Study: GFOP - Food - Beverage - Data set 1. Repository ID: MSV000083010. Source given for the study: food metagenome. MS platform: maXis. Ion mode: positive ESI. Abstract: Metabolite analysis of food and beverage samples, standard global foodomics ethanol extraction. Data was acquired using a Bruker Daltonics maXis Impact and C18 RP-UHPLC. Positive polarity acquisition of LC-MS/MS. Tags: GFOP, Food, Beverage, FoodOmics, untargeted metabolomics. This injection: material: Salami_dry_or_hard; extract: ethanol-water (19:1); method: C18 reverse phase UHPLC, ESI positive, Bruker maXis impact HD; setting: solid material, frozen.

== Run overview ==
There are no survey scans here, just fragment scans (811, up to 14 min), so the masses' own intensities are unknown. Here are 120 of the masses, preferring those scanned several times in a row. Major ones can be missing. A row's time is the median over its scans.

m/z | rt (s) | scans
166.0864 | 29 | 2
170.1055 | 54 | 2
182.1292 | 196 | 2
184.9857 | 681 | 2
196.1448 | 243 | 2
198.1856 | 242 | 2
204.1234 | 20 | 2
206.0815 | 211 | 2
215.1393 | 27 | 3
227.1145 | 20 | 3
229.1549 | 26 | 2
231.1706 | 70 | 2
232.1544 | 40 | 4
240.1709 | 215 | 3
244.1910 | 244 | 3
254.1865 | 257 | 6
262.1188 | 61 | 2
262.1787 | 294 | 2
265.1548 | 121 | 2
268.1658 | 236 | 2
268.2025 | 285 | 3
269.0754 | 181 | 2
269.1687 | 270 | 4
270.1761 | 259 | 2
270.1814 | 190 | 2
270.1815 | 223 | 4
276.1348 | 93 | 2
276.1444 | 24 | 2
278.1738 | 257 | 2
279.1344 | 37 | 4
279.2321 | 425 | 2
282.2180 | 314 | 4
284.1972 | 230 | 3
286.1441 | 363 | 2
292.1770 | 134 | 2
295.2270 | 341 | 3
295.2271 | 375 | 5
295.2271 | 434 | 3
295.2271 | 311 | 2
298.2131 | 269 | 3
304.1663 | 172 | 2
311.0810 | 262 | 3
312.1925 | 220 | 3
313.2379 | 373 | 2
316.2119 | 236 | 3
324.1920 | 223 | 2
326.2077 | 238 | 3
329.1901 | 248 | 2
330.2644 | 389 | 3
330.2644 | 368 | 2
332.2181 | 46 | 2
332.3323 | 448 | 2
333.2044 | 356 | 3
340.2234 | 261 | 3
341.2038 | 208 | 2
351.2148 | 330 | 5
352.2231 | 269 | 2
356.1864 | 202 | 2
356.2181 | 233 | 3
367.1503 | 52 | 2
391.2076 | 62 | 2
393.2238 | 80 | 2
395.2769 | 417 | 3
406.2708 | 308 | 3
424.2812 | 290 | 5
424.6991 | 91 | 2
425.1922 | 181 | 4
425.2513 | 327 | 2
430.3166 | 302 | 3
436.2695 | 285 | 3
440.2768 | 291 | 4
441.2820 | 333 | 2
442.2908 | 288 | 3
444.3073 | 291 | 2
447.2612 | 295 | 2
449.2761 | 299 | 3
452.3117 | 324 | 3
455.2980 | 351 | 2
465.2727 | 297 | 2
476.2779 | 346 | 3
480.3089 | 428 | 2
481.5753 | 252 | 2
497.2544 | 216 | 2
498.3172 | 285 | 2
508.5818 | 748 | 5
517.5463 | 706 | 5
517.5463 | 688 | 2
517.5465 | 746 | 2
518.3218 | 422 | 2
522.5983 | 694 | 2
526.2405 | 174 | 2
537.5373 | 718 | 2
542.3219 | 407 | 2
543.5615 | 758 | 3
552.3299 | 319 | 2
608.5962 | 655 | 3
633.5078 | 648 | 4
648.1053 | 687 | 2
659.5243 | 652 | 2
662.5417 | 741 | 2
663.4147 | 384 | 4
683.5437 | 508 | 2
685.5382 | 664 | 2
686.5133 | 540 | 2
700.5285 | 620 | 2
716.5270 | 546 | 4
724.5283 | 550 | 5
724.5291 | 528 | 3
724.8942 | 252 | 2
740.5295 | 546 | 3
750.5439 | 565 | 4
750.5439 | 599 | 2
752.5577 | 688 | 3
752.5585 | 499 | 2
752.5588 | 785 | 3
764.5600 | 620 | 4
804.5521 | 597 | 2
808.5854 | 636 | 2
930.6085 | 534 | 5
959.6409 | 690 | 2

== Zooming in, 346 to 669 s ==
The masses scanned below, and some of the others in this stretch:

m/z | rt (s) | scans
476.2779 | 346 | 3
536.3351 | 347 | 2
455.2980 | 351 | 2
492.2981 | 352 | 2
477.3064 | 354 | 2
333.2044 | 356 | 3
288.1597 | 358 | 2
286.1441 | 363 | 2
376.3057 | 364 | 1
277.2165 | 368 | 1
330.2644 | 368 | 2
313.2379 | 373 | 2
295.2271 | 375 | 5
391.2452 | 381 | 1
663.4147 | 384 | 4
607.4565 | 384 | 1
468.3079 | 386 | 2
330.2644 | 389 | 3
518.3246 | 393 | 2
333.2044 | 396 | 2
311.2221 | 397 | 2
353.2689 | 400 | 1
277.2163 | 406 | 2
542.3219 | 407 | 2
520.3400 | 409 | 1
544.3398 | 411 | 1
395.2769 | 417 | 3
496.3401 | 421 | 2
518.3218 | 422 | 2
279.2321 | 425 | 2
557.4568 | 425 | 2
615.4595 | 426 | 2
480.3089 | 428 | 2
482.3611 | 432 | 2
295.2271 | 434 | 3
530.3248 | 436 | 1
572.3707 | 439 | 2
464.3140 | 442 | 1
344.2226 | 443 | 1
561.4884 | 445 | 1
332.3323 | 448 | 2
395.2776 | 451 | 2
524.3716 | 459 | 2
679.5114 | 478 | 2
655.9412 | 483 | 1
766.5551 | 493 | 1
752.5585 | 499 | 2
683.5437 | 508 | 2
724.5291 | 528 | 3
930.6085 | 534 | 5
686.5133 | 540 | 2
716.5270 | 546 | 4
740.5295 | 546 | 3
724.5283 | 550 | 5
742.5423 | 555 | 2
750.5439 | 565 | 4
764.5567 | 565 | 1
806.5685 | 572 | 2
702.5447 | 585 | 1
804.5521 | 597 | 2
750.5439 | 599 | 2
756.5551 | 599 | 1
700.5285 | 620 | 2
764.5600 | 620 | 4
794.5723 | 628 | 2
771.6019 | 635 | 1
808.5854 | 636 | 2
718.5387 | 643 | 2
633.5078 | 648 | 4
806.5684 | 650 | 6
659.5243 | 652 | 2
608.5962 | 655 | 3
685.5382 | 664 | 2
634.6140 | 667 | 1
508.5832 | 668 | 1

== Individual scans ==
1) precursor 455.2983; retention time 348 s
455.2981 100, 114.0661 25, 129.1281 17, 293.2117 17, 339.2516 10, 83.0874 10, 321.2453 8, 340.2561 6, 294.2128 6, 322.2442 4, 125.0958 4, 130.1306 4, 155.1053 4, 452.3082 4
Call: Low-mass fragments fit 129.1281 C8H17O+, 125.0958 C8H13O+, 114.0661 C4H8N3O+. No formula scored well. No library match.

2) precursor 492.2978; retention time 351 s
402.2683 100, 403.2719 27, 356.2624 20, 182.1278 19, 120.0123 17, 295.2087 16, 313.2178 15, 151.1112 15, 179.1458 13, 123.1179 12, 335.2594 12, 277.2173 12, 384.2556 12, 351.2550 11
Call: No formula scored well. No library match.

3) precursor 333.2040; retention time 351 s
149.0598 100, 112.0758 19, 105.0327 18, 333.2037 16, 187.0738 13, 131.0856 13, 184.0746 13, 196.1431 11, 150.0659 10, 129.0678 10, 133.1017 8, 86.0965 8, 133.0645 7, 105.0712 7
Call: Best ion formula, uncertain: C18H30NaO4+. A better scan would help confirm this.
Ranked candidates for C18H30O4 [M+Na]+: CCCC1OC2OC3(C)CCC4C(C)CCC(C1C)C24OO3 (0.10); CC(=O)OCC1C(OC(C)=O)CCC2C(C)(C)CCCC12C (0.04); other (0.86)
Peaks: 105.0327 C7H5O+; 131.0856 C10H11+; 133.0645 C9H9O+; 133.1017 C10H13+; 149.0598 C9H9O2+; 187.0738 C10H12NaO2+; 333.2037 C18H30NaO4+ precursor

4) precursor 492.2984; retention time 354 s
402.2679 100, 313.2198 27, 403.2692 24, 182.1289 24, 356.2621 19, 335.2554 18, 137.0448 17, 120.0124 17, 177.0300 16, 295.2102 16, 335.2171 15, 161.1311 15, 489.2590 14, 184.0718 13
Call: No formula scored well. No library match.

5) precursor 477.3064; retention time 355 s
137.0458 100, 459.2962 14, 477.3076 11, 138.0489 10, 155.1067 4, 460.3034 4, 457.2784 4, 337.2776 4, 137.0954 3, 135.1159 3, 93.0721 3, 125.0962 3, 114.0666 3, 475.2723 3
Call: Best ion formula, uncertain: C24H45O9+.

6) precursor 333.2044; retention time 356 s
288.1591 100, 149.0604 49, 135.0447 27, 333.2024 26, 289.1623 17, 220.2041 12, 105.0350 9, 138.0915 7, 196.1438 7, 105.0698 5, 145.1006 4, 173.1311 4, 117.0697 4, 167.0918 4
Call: Best ion formula, uncertain: C18H30NaO4+. A better scan would help confirm this. Some main peaks are unassigned, so the spectrum may be mixed.

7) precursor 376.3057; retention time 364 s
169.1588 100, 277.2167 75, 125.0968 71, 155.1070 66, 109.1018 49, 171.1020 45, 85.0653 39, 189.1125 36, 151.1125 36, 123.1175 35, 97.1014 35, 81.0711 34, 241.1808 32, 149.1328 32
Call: Ion C20H42NO5+, likely [M+NH4]+ of C20H38O5; structure open. Likely class: Fatty Acyls.
Peaks: 85.0653 C5H9O+; 97.1014 C7H13+; 109.1018 C8H13+; 123.1175 C9H15+; 125.0968 C8H13O+; 149.1328 C11H17+; 151.1125 C10H15O+; 155.1070 C9H15O2+; 169.1588 C11H21O+; 171.1020 C9H15O3+; 189.1125 C9H17O4+; 277.2167 C18H29O2+

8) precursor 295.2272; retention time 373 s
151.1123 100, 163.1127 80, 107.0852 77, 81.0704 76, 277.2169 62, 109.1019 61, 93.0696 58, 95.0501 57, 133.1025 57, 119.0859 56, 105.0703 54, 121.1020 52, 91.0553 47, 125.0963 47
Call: Ion C18H31O3+, likely [M+H]+ of C18H30O3; structure open.
Peaks: 81.0704 C6H9+; 91.0553 C7H7+; 93.0696 C7H9+; 95.0501 C6H7O+; 105.0703 C8H9+; 107.0852 C8H11+; 109.1019 C8H13+; 119.0859 C9H11+; 121.1020 C9H13+; 125.0963 C8H13O+; 151.1123 C10H15O+; 163.1127 C11H15O+; 277.2169 C18H29O2+ (loss of H2O)

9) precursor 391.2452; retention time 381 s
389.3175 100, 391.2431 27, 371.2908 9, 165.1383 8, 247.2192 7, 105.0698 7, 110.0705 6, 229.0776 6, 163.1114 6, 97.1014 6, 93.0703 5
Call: Low-mass fragments fit 105.0698 C8H9+, 97.1014 C7H13+, 93.0703 C7H9+. No formula scored well. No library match.

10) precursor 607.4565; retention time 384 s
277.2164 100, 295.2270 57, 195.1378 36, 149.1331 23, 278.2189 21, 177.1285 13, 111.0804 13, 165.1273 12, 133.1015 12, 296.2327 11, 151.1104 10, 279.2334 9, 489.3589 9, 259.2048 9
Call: Low-mass fragments fit 165.1273 C11H17O+, 149.1331 C11H17+, 133.1015 C10H13+, 111.0804 C7H11O+. No formula scored well. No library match.

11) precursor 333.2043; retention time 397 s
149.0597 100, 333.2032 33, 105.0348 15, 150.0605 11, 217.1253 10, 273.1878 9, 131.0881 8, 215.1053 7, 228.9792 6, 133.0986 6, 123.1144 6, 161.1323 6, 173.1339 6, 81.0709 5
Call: Best ion formula, uncertain: C18H30NaO4+. A better scan would help confirm this.
Peaks: 81.0709 C6H9+; 149.0597 C9H9O2+; 161.1323 C12H17+; 215.1053 C12H16NaO2+; 333.2032 C18H30NaO4+ precursor

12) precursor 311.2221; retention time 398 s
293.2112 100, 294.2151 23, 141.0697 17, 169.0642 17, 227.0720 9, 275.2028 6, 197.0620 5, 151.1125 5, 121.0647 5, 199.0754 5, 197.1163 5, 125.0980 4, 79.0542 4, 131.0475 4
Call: Ion C18H31O4+, likely [M+H]+ of C18H30O4; structure open.
Peaks: 121.0647 C8H9O+; 141.0697 C11H9+; 151.1125 C10H15O+; 293.2112 C18H29O3+ (loss of H2O)

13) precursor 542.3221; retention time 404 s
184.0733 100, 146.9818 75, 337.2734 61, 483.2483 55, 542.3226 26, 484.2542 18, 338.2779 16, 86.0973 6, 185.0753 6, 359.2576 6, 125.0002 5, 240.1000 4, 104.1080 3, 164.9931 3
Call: Best ion formula, uncertain: C26H50NNaO7P+. Likely class: Glycerophospholipids.
Peaks: 86.0973 C5H12N+; 146.9818 C2H5NaO4P+; 337.2734 C21H37O3+; 359.2576 C23H35O3+; 483.2483 C23H41NaO7P+ (loss of C3H9N); 542.3226 C26H50NNaO7P+ precursor

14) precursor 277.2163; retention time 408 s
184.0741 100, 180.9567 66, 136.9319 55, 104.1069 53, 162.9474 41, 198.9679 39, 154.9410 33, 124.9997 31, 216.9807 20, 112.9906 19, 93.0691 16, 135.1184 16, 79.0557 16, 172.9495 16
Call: No formula scored well. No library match.

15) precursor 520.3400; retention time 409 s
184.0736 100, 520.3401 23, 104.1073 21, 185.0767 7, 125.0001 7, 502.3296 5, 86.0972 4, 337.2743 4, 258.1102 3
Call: LPC 18:2, C26H50NO7P, [M+H]+; lysophosphatidylcholine by its class-specific fragments.
Peaks: 104.1073 C5H14NO+; 125.0001 C2H6O4P+; 184.0736 C5H15NO4P+; 502.3296 C26H49NO6P+ (loss of H2O); 520.3401 C26H51NO7P+ precursor

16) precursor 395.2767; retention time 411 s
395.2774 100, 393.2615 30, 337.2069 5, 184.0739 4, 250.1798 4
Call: Best ion formula, uncertain: C21H40NaO5+.

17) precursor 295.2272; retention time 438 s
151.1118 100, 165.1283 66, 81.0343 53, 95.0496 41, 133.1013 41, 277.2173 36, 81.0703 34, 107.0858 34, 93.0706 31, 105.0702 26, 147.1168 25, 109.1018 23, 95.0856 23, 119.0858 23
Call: Probably FA 18:3;O, C18H30O3, as [M+H]+.
Peaks: 81.0343 C5H5O+; 81.0703 C6H9+; 93.0706 C7H9+; 95.0496 C6H7O+; 95.0856 C7H11+; 105.0702 C8H9+; 107.0858 C8H11+; 109.1018 C8H13+; 119.0858 C9H11+; 133.1013 C10H13+; 147.1168 C11H15+; 151.1118 C10H15O+; 165.1283 C11H17O+; 277.2173 C18H29O2+ (loss of H2O)

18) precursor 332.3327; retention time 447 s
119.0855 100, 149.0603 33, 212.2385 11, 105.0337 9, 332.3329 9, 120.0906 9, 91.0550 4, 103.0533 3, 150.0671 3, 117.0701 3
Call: [M]+ of C23H42N; probably dodecyl-[(4-ethylphenyl)methyl]-dimethylazanium, CCCCCCCCCCCC[N+](C)(C)Cc1ccc(CC)cc1 or a near isomer. Likely class: Benzene and substituted derivatives.
Peaks: 91.0550 C7H7+; 119.0855 C9H11+; 212.2385 C14H30N+; 332.3329 C23H42N+ precursor

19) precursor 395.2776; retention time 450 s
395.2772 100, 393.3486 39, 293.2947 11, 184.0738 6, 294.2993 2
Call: Ion formula C21H40NaO5+; adduct and structure open. Another ion of the same compound would help confirm this.

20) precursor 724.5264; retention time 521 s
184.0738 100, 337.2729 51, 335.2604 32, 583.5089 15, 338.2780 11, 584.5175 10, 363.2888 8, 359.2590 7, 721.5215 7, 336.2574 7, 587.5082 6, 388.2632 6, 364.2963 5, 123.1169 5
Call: Best ion formula, uncertain: C41H75NO7P+. A better scan would help confirm this.
Peaks: 123.1169 C9H15+; 184.0738 C5H15NO4P+; 335.2604 C24H33N+•; 359.2590 C23H35O3+; 363.2888 C23H39O3+; 388.2632 C27H34NO+; 583.5089 C39H67O3+; 584.5175 C35H71NO3P+

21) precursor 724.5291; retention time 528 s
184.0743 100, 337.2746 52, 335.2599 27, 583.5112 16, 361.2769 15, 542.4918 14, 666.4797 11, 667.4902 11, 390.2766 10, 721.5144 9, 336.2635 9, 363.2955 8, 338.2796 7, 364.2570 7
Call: Best ion formula, uncertain: C41H75NO7P+.
Peaks: 184.0743 C5H15NO4P+; 337.2746 C21H37O3+; 361.2769 C26H35N+•; 390.2766 C20H41NO4P+; 583.5112 C39H67O3+

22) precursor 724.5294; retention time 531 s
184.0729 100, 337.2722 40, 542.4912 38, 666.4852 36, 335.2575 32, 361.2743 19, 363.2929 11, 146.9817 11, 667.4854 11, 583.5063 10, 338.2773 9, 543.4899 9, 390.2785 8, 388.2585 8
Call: Best ion formula, uncertain: C41H75NO7P+.
Peaks: 184.0729 C5H15NO4P+; 335.2575 C21H35O3+; 361.2743 C23H37O3+; 363.2929 C26H37N+•; 543.4899 C33H68O3P+; 666.4852 C38H69NO6P+ (loss of C3H6O)

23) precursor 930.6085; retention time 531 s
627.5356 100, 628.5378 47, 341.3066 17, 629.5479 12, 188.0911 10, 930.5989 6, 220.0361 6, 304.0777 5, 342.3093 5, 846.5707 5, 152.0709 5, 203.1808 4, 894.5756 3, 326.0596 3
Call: Ion C49H89NO13P+, likely [M+H]+ of C49H88NO13P; structure open. Likely class: Glycerophospholipids.
Peaks: 152.0709 C8H10NO2+; 188.0911 C8H14NO4+; 341.3066 C21H41O3+; 627.5356 C41H71O4+

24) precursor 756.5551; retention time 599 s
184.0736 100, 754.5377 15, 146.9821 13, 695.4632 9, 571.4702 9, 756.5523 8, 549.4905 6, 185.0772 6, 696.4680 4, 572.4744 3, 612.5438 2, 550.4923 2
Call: Ion C42H79NO8P+, likely [M+H]+ of C42H78NO8P; structure open.
Peaks: 184.0736 C5H15NO4P+; 756.5523 C42H79NO8P+ precursor

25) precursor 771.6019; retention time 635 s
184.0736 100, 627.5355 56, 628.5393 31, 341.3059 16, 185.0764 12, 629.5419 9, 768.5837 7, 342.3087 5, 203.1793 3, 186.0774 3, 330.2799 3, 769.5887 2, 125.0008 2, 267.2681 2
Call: A weak lead: PE O-36:2, C41H80NO7P, [M+CH3CN+H]+. Another ion of the same compound would help confirm this.
Peaks: 184.0736 C5H15NO4P+; 341.3059 C21H41O3+; 627.5355 C41H71O4+

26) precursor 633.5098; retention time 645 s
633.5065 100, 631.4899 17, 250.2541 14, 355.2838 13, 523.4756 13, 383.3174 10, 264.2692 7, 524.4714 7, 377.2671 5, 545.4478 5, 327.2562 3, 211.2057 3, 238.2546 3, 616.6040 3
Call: Ion formula C37H70NaO6+; adduct and structure open.

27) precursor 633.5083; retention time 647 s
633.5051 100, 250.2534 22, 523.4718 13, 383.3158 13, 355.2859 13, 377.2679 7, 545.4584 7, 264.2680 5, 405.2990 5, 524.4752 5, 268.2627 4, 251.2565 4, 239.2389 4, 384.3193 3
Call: Ion formula C37H70NaO6+; adduct and structure open.

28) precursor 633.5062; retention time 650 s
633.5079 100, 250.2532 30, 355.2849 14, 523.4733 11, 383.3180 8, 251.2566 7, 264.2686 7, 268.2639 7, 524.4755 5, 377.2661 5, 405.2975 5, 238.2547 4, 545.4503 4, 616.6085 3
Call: Ion formula C37H70NaO6+; adduct and structure open.

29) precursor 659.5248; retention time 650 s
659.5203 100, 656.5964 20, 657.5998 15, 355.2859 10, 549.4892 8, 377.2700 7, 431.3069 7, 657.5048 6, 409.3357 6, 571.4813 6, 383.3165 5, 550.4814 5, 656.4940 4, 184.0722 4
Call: Best ion formula, uncertain: C39H72NaO6+. A better scan would help confirm this.

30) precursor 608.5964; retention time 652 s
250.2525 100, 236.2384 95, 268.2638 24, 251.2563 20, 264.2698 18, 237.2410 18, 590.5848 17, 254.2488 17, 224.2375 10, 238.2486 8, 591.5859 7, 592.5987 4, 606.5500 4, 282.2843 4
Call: A weak lead: Cer 39:1;O2, C39H77NO3, [M+H]+.
Peaks: 224.2375 C15H30N+; 236.2384 C16H30N+; 250.2525 C17H32N+; 254.2488 C16H32NO+; 264.2698 C18H34N+; 268.2638 C17H34NO+

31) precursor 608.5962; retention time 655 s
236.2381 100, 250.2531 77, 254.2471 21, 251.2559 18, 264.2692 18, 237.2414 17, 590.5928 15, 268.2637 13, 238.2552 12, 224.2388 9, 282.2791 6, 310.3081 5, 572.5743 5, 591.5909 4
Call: A weak lead: Cer 39:1;O2, C39H77NO3, [M+H]+.
Peaks: 236.2381 C16H30N+; 250.2531 C17H32N+; 264.2692 C18H34N+; 268.2637 C17H34NO+; 282.2791 C18H36NO+

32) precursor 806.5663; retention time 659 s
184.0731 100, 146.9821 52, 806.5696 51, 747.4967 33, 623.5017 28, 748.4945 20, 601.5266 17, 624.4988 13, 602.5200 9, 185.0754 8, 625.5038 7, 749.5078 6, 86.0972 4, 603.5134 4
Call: Best ion formula, uncertain: C44H82NNaO8P+.
Peaks: 146.9821 C2H5NaO4P+; 747.4967 C41H73NaO8P+ (loss of C3H9N); 749.5078 C41H75NaO8P+ (loss of C3H7N); 806.5696 C44H82NNaO8P+ precursor

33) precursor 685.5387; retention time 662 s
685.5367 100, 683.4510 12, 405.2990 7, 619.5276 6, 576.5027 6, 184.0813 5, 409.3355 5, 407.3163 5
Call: Ion formula C41H74NaO6+; adduct and structure open. A better scan would help confirm this.

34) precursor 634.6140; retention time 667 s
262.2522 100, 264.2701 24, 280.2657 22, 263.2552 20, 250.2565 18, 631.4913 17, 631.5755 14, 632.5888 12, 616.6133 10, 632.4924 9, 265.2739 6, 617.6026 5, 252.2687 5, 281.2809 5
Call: Best ion formula, uncertain: C41H80NO3+. The call may need more than this one scan.

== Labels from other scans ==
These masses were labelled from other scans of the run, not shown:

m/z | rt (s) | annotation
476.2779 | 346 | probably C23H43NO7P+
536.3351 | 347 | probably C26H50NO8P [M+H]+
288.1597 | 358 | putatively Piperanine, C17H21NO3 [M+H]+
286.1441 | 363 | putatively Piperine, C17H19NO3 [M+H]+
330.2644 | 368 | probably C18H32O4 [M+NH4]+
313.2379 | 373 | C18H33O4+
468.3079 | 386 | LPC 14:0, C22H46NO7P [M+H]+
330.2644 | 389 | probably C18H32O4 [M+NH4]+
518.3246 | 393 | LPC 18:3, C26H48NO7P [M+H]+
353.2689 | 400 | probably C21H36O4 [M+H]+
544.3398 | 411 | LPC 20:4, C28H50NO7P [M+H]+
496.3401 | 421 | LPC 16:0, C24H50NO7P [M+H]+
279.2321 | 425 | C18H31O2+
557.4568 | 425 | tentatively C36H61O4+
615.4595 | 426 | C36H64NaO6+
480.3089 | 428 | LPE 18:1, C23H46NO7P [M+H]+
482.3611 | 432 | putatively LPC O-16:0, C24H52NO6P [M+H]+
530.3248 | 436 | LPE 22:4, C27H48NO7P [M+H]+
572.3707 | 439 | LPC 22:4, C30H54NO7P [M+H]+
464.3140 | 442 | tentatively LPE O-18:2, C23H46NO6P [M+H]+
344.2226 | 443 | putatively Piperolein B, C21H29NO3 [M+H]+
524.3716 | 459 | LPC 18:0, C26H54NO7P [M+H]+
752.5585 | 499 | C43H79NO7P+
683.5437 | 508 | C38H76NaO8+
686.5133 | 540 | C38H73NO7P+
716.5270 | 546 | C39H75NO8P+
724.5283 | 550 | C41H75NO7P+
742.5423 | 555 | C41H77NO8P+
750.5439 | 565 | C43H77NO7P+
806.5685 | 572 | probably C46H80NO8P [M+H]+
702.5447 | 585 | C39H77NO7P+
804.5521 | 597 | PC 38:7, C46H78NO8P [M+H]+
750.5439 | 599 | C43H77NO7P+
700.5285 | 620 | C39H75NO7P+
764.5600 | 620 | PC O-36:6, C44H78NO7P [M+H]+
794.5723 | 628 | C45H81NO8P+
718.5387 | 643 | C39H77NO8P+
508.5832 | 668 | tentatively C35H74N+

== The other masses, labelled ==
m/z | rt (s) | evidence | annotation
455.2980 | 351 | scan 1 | unknown
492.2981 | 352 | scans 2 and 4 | unknown
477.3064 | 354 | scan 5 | tentatively C24H45O9+
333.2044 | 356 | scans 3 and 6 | tentatively C18H30NaO4+
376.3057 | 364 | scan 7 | probably C20H38O5 [M+NH4]+
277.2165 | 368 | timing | probably [M+H-2H2O]+ of the molecule that gives 330.2644 (C18H32O4)
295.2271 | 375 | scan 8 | probably C18H30O3 [M+H]+
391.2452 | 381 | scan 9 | unknown
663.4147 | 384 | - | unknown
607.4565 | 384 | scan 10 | unknown
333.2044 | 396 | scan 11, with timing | probably [M+Na]+ of the molecule that gives 311.2221 (C18H30O4)
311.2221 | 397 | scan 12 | probably C18H30O4 [M+H]+
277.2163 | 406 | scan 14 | unknown
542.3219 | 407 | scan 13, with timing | probably [M+Na]+ of the molecule that gives 520.3400 (LPC 18:2)
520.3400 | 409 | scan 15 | LPC 18:2, C26H50NO7P [M+H]+
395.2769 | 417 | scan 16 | tentatively C21H40NaO5+
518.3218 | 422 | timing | probably [M+Na]+ of the molecule that gives 496.3401 (LPC 16:0)
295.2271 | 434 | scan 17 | likely FA 18:3;O, C18H30O3 [M+H]+
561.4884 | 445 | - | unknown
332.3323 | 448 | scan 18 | likely dodecyl-[(4-ethylphenyl)methyl]-dimethylazanium or an isomer, C23H42N [M]+, usually a lab contaminant
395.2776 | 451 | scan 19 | probably C21H40NaO5+
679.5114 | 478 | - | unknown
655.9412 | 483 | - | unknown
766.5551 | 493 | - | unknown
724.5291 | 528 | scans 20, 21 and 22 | tentatively C41H75NO7P+
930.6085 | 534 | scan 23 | probably C49H88NO13P [M+H]+
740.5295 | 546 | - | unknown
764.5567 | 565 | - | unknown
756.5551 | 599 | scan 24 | probably C42H78NO8P [M+H]+
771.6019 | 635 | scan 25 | tentatively PE O-36:2, C41H80NO7P [M+CH3CN+H]+
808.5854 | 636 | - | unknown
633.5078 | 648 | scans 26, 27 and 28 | probably C37H70NaO6+
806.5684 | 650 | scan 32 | tentatively C44H82NNaO8P+
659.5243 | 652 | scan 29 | tentatively C39H72NaO6+
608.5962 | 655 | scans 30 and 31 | tentatively Cer 39:1;O2, C39H77NO3 [M+H]+
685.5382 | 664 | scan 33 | probably C41H74NaO6+
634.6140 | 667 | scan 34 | tentatively C41H80NO3+

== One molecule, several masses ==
- At 368 s, 2 masses probably come from one molecule, C18H32O4: 330.2644 [M+NH4]+ and 277.2165 [M+H-2H2O]+.
- At 397 s, 2 masses probably come from one molecule, C18H30O4: 311.2221 [M+H]+ and 333.2044 [M+Na]+.
- At 409 s, 2 masses probably come from one molecule, LPC 18:2 (C26H50NO7P): 520.3400 [M+H]+ and 542.3219 [M+Na]+.
- At 421 s, 2 masses probably come from one molecule, LPC 16:0 (C24H50NO7P): 496.3401 [M+H]+ and 518.3218 [M+Na]+.